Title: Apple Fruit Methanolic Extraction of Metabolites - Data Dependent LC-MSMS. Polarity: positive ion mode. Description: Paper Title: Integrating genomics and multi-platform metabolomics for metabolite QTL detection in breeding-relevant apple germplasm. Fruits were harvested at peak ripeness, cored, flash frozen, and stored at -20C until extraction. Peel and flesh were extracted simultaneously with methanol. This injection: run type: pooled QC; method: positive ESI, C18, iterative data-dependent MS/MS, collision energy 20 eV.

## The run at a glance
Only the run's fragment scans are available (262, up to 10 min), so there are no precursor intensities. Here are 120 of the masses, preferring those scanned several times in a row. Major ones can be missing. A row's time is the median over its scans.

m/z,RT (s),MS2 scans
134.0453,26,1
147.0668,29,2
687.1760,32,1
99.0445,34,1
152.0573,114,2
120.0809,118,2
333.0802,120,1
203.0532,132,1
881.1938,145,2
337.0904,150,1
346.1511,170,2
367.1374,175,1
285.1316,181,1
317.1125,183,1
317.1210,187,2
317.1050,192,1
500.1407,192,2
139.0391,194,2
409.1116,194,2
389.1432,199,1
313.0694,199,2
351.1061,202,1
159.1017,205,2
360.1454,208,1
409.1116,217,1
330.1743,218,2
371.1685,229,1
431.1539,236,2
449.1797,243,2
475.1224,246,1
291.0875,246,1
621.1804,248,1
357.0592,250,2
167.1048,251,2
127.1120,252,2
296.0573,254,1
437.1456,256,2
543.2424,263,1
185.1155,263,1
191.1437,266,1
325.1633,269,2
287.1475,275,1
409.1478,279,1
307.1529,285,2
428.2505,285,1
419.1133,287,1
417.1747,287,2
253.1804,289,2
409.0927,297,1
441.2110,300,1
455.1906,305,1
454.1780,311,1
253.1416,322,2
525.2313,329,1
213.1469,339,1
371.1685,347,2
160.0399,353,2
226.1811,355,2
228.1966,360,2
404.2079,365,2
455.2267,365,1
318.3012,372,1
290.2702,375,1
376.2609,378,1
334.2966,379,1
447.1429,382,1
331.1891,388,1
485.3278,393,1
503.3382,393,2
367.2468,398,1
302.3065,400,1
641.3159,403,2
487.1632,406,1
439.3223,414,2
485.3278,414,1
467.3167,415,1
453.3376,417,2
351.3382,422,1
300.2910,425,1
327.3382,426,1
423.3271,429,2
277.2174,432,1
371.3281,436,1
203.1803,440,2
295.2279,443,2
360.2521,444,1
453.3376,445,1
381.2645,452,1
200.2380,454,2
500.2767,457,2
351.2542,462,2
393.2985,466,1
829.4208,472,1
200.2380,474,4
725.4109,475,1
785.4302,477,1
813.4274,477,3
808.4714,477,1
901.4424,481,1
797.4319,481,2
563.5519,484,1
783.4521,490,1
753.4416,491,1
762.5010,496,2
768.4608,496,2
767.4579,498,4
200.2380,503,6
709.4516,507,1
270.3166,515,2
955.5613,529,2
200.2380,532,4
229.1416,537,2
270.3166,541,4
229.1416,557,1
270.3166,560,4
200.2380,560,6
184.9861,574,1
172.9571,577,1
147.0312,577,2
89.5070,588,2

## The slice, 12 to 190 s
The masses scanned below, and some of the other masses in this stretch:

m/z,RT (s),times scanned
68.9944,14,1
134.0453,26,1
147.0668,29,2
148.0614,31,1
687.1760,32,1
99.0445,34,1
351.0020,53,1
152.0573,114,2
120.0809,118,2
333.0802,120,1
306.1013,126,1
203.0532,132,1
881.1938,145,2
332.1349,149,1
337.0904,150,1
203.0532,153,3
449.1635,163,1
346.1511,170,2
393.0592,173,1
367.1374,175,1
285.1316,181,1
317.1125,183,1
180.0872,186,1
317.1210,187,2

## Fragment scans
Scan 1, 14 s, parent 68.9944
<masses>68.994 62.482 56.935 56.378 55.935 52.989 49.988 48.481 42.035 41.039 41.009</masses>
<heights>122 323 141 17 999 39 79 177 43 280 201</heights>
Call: Reads as inorganic or metal-containing ion. A better scan would help confirm this. (p = 0.78)

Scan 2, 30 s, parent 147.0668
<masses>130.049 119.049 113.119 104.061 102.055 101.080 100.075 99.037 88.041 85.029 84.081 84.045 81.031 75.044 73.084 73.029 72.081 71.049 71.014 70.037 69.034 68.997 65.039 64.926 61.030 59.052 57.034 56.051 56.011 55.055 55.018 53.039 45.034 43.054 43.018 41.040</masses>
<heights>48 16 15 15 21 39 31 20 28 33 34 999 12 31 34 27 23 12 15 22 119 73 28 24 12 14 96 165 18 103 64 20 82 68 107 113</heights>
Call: Ion formula probably C6H11O4+. This ion alone may not settle the call. Much of the strong signal is not assigned to this ion.

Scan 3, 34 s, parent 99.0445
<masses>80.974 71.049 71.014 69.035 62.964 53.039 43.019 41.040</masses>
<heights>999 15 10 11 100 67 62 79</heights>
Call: Peaks explained: 53.039 C4H5+, 43.019 C2H3O+, 41.040 C3H5+. Ion formula probably C5H7O2+. Much of the strong signal is not assigned to this ion.

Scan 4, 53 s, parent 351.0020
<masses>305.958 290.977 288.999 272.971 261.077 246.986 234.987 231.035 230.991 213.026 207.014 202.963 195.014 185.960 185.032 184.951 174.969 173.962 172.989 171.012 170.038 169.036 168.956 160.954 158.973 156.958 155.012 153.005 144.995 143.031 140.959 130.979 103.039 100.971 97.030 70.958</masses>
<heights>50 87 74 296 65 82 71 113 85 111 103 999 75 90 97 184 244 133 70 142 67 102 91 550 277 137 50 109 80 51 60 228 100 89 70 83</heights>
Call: Losses from the precursor: C6H8O6 to 174.969. By mass alone: 103.039 C4H7O3+.

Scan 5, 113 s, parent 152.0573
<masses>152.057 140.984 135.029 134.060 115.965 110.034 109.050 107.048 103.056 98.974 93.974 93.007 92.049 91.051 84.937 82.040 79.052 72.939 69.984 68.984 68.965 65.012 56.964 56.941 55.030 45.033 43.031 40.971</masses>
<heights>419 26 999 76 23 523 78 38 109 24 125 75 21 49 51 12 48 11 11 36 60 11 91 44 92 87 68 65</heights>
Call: The ion is C5H6N5O+. A better scan would help confirm this.

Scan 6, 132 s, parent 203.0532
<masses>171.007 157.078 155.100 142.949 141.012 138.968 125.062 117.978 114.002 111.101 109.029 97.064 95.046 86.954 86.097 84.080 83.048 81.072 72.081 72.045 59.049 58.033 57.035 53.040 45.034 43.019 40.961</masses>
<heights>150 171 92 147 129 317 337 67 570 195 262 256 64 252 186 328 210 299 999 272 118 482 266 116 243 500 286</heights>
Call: By mass alone: 72.045 C3H6NO+, 59.049 C3H7O+, 45.034 C2H5O+, 43.019 C2H3O+.

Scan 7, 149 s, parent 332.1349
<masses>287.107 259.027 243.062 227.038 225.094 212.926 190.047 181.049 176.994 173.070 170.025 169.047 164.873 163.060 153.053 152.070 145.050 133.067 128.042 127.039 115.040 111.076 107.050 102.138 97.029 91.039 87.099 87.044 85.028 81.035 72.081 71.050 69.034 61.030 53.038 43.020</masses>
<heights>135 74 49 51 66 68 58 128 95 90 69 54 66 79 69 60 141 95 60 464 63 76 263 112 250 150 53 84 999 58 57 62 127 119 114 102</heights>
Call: Assigned ions: 127.039 C6H7O3+, 107.050 C7H7O+, 97.029 C5H5O2+, 85.028 C4H5O2+. Ion C14H22NO8+, likely [M+NH4]+ of C14H18O8; structure open. (p = 0.77).
Possible structures for C14H18O8 [M+NH4]+ (probability):
  COC(=O)c1ccc(OC2OC(CO)C(O)C(O)C2O)cc1 (15%)
  COC(=O)c1ccccc1OC1OC(CO)C(O)C(O)C1O (12%)
  CC(=O)Oc1cccc(OC2OC(CO)C(O)C(O)C2O)c1 (4%)
  Mandelic acid O-Glucopyranoside, O=C(O)C(OC1OC(CO)C(O)C(O)C1O)c1ccccc1 (3%)
  O=C(O)Cc1ccc(OC2OC(CO)C(O)C(O)C2O)cc1 (3%)
  not listed (63%)

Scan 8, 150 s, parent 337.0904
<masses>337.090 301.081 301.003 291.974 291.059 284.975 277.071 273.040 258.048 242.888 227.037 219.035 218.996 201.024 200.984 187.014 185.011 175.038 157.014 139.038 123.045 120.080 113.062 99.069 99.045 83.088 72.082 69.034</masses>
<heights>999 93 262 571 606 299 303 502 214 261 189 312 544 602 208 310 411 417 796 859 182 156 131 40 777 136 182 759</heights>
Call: Elutes with scan 7, and together they fit one molecule, C14H18O8, as [M+NH4]+ there and [M+Na]+ here. Going by this scan only: By mass alone: 123.045 C7H7O2+, 99.045 C5H7O2+, 69.034 C4H5O+.

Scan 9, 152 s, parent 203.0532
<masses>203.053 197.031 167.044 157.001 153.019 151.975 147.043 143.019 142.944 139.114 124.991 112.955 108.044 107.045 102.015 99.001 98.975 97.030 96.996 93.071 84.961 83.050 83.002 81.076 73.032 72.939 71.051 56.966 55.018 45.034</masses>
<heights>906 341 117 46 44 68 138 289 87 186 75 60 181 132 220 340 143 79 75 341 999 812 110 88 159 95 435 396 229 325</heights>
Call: By mass alone: 55.018 C3H3O+, 45.034 C2H5O+.

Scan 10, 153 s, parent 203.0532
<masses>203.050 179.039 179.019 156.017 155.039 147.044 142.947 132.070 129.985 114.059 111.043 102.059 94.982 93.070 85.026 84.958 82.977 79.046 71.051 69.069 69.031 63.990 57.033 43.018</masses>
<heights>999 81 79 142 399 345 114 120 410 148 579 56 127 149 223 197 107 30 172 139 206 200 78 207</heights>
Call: By mass alone: 43.018 C2H3O+.

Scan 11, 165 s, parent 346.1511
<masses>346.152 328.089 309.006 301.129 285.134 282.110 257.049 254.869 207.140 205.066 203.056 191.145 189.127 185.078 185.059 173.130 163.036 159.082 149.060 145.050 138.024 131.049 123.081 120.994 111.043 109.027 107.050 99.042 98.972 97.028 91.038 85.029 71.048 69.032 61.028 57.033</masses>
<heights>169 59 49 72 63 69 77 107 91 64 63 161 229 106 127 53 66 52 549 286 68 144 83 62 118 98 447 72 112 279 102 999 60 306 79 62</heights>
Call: Assigned ions: 149.060 C9H9O2+, 145.050 C6H9O4+, 107.050 C7H7O+, 85.029 C4H5O2+. Ion C15H24NO8+, likely [M+NH4]+ of C15H20O8; structure open. (p = 0.86).
Possible structures for C15H20O8 [M+NH4]+ (probability):
  COC(=O)Cc1ccc(OC2OC(CO)C(O)C(O)C2O)cc1 (22%)
  O=C(O)CCc1ccc(OC2OC(CO)C(O)C(O)C2O)cc1 (7%)
  COC(=O)c1ccc(OC2OC(CO)C(O)C(O)C2O)c(C)c1 (5%)
  OCC1OC(Oc2ccc(OCC3CO3)cc2)C(O)C(O)C1O (4%)
  not listed (62%)

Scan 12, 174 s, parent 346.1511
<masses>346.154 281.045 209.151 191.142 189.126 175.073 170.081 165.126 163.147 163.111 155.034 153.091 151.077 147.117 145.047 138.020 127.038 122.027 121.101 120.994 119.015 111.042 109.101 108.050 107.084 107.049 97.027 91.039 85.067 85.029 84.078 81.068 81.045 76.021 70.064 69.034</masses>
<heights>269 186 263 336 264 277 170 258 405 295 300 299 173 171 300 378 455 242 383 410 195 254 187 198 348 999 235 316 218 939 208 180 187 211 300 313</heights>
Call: Fragment formulas: 121.101 C9H13+, 107.049 C7H7O+, 85.029 C4H5O2+. Ion formula probably C15H24NO8+.

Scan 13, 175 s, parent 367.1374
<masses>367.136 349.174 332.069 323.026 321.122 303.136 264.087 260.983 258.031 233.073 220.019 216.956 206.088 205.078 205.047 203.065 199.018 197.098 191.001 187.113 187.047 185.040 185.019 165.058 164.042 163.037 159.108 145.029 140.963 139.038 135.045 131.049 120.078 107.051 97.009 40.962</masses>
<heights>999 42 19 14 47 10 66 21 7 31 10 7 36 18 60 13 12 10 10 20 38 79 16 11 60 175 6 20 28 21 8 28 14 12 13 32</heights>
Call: No annotation.

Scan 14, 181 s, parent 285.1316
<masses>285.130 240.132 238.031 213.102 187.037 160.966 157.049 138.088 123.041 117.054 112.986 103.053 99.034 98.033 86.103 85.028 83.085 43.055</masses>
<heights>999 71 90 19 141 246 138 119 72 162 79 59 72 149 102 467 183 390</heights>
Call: By mass alone: 117.054 C5H9O3+, 85.028 C4H5O2+, 83.085 C6H11+, 43.055 C3H7+.

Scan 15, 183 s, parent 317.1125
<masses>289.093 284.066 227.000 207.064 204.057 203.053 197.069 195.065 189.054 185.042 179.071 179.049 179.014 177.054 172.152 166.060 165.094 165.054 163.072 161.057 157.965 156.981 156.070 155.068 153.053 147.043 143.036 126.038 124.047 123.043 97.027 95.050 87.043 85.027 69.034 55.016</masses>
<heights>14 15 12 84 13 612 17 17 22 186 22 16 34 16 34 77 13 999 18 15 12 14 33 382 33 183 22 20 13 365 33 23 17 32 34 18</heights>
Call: Fragments: 165.054 C9H9O3+, 155.068 C6H12NaO3+, 123.043 C7H7O2+. Ion formula probably C14H18N2NaO5+. (p = 0.66)

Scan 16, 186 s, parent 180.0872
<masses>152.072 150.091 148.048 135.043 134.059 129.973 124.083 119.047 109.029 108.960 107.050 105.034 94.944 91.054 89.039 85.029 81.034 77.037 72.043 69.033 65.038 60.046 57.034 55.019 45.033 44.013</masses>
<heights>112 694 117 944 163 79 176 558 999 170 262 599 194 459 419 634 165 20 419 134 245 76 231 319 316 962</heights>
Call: Fragments: 109.029 C6H5O2+, 85.029 C4H5O2+, 65.038 C5H5+, 55.019 C3H3O+, 45.033 C2H5O+, 44.013 CH2NO+. Ion C6H14NO5+, likely [M+H]+ of C6H13NO5; structure open. Much of the strong signal is not assigned to this ion.

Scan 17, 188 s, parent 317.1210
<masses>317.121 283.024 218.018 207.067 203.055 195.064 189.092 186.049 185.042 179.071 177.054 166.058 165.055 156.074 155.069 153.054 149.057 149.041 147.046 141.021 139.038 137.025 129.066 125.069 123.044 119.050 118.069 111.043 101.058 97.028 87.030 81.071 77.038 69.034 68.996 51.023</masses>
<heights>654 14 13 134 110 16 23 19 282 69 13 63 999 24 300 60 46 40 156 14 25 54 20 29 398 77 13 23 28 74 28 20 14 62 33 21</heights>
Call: Ion formula probably C12H22NaO8+. The call may need more than this one scan. (p = 0.77)

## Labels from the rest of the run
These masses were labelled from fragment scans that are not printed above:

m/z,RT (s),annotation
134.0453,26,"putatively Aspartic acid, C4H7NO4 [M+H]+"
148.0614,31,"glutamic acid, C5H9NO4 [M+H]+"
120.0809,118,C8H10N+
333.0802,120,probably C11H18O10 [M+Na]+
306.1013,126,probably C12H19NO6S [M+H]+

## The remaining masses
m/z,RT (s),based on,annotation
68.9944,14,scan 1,probably an inorganic or metal-containing ion
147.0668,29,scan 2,tentatively C6H11O4+ (the spectrum may be mixed)
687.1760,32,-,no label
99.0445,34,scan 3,tentatively C5H7O2+ (the spectrum may be mixed)
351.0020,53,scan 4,no label
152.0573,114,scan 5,probably C5H6N5O+
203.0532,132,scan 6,no label
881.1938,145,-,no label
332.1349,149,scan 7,probably C14H18O8 [M+NH4]+
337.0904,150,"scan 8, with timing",probably [M+Na]+ of the molecule that gives 332.1349 (C14H18O8)
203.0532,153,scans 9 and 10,no label
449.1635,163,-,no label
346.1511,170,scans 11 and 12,probably C15H20O8 [M+NH4]+
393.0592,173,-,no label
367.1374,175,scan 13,no label
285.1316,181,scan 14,no label
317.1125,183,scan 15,tentatively C14H18N2NaO5+
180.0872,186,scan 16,probably C6H13NO5 [M+H]+ (the spectrum may be mixed)
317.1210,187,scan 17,tentatively C12H22NaO8+

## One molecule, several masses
- At 149 s, 2 masses probably come from one molecule, C14H18O8: 332.1349 [M+NH4]+ and 337.0904 [M+Na]+.